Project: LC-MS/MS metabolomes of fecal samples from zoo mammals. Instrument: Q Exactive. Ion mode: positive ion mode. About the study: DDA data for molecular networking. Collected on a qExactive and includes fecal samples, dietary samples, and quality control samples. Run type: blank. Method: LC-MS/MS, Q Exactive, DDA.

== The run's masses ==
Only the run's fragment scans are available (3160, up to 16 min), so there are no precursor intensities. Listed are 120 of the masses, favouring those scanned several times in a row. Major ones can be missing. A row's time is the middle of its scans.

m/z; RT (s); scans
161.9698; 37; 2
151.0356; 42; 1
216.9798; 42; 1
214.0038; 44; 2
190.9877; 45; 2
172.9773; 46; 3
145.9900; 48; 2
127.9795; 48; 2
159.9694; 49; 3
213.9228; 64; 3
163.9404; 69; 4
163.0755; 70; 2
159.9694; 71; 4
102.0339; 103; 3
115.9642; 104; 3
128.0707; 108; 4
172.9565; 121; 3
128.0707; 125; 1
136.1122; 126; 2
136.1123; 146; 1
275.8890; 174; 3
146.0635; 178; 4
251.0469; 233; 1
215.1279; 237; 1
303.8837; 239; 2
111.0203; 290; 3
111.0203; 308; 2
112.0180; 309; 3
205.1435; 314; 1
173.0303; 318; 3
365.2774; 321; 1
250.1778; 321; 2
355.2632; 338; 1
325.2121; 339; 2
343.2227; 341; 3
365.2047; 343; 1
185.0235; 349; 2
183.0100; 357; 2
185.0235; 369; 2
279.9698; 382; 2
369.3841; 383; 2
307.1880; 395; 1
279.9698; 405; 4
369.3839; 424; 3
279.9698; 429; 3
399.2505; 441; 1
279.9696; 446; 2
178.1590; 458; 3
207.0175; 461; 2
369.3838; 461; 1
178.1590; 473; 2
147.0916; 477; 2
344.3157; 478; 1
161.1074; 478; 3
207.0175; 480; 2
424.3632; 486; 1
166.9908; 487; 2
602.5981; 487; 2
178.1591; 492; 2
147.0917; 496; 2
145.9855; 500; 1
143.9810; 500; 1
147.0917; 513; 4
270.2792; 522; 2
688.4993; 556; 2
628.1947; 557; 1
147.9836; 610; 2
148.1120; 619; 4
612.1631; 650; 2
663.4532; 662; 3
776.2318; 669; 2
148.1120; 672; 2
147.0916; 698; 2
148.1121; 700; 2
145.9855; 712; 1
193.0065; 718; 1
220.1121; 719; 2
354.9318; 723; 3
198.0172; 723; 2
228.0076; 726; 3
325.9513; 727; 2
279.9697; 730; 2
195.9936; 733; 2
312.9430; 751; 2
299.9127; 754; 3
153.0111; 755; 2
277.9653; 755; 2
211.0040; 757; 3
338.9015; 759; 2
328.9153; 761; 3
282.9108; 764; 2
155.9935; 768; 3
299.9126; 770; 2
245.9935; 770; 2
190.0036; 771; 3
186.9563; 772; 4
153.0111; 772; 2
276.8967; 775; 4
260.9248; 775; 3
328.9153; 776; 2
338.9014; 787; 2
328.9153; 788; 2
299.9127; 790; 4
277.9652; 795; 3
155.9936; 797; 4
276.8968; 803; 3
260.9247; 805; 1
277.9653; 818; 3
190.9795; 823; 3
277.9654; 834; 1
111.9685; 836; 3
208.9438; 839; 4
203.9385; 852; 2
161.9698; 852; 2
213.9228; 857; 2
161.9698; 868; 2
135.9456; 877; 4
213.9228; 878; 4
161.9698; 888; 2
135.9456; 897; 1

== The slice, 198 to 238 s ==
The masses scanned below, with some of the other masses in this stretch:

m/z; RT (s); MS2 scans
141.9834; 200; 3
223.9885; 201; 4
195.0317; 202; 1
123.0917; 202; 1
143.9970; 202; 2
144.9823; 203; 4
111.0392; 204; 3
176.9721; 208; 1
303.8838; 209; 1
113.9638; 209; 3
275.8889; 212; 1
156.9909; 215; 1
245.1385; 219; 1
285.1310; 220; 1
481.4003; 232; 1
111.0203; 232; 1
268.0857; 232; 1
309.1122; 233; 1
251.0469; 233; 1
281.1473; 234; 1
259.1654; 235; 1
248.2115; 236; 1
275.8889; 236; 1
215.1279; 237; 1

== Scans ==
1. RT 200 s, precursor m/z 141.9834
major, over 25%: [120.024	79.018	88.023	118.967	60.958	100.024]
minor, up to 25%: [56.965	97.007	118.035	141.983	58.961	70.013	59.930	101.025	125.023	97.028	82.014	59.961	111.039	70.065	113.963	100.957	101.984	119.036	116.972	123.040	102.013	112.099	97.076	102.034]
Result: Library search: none. No confident formula.

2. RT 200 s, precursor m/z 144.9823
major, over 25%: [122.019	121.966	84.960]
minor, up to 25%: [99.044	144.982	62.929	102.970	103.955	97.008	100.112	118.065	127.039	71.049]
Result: Reads as inorganic or metal-containing ion. Estimated probability 0.80.

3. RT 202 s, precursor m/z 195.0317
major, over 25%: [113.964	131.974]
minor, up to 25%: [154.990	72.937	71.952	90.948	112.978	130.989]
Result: Reads as inorganic or metal-containing ion. Estimated probability 0.80.

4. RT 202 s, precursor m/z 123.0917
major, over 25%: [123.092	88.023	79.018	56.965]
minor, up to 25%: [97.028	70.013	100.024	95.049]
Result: Best ion formula, uncertain: C7H11N2+. The call may need more than this one scan. Much of the strong signal is not assigned to this ion.

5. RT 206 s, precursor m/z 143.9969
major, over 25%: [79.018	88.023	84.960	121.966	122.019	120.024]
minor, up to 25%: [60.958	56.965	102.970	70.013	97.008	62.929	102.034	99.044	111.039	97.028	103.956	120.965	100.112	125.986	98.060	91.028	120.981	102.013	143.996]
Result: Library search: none. No confident formula.

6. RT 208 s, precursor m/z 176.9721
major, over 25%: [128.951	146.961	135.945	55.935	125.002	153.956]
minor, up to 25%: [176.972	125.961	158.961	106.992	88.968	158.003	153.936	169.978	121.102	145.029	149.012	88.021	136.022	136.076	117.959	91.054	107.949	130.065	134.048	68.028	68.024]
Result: Reads as inorganic or metal-containing ion. Estimated probability 0.80.

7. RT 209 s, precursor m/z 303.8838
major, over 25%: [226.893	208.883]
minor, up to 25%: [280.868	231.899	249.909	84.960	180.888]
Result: Reads as inorganic or metal-containing ion. Estimated probability 0.80.

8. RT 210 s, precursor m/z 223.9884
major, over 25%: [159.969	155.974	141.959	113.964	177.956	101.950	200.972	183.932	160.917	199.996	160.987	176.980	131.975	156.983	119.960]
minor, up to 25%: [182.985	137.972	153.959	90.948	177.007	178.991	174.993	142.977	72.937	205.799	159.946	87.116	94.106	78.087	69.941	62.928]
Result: Reads as inorganic or metal-containing ion. Estimated probability 0.80.

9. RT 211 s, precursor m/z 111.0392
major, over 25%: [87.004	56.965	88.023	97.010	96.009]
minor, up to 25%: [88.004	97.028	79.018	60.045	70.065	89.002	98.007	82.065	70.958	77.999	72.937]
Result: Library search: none. No confident formula.

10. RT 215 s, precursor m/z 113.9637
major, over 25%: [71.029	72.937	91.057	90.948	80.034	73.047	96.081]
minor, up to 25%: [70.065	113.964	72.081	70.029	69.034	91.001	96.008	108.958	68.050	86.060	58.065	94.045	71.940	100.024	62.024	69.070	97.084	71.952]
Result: Reads as iron adduct ion (FeC2H4NO+). This scan alone may not settle the call. Estimated probability 0.95.

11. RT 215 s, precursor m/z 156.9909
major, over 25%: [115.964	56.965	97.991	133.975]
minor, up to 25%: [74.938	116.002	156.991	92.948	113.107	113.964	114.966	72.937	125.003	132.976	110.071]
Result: Reads as inorganic or metal-containing ion. Estimated probability 0.80.

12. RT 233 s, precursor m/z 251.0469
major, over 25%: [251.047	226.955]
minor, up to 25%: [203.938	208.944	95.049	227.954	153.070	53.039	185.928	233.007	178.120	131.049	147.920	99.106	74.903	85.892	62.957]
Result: Reads as inorganic or metal-containing ion. Estimated probability 0.80.

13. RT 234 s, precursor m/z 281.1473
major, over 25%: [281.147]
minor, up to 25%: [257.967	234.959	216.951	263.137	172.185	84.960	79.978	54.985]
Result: Composition C12H22N2NaO4+; not identified further. This ion alone may not settle the call.

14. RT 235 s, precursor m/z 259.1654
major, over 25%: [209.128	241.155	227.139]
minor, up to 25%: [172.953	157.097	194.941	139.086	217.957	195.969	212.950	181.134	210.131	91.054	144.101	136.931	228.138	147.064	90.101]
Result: Fragment formulas: 241.155 C12H21N2O3+, 227.139 C11H19N2O3+, 209.128 C11H17N2O2+, 181.134 C10H17N2O+, 157.097 C7H13N2O2+, 139.086 C7H11N2O+. Ion C12H23N2O4+, likely [M+H]+ of C12H22N2O4; structure open. Estimated probability 0.85.

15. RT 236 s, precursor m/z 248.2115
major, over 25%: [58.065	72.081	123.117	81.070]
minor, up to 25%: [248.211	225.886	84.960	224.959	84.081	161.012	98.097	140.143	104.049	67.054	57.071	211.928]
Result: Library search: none. Ranked ion formulas (unconfirmed): C15H26N3+ 0.48.

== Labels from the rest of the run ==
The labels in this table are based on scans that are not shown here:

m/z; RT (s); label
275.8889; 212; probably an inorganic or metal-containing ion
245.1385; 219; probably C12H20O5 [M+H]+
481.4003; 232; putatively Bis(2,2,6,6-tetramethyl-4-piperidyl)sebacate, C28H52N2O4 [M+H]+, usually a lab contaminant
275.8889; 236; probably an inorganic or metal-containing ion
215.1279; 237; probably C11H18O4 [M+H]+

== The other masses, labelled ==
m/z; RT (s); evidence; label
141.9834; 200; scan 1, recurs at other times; unknown (perhaps background, or a peak's tail)
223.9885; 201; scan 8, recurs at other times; probably an inorganic or metal-containing ion (perhaps background, or a peak's tail)
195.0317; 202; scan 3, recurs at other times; probably an inorganic or metal-containing ion (perhaps background, or a peak's tail)
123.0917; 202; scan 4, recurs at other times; tentatively C7H11N2+ (the spectrum may be mixed) (perhaps background, or a peak's tail)
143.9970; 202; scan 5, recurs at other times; unknown (perhaps background, or a peak's tail)
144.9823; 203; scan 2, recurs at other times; probably an inorganic or metal-containing ion (perhaps background, or a peak's tail)
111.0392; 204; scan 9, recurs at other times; unknown (perhaps background, or a peak's tail)
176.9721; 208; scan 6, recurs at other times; probably an inorganic or metal-containing ion (perhaps background, or a peak's tail)
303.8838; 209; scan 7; probably an inorganic or metal-containing ion
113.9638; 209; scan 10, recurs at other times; probably an iron adduct ion (perhaps background, or a peak's tail)
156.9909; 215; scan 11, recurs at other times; probably an inorganic or metal-containing ion (perhaps background, or a peak's tail)
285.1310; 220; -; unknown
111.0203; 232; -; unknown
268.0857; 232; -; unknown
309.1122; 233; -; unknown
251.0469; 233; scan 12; probably an inorganic or metal-containing ion
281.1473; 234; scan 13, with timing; probably [M+Na]+ of the molecule that gives 259.1654 (C12H22N2O4)
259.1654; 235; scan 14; probably C12H22N2O4 [M+H]+
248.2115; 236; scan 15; unknown

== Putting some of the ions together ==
- At 235 s, 2 masses probably come from one molecule, C12H22N2O4: 259.1654 [M+H]+ and 281.1473 [M+Na]+.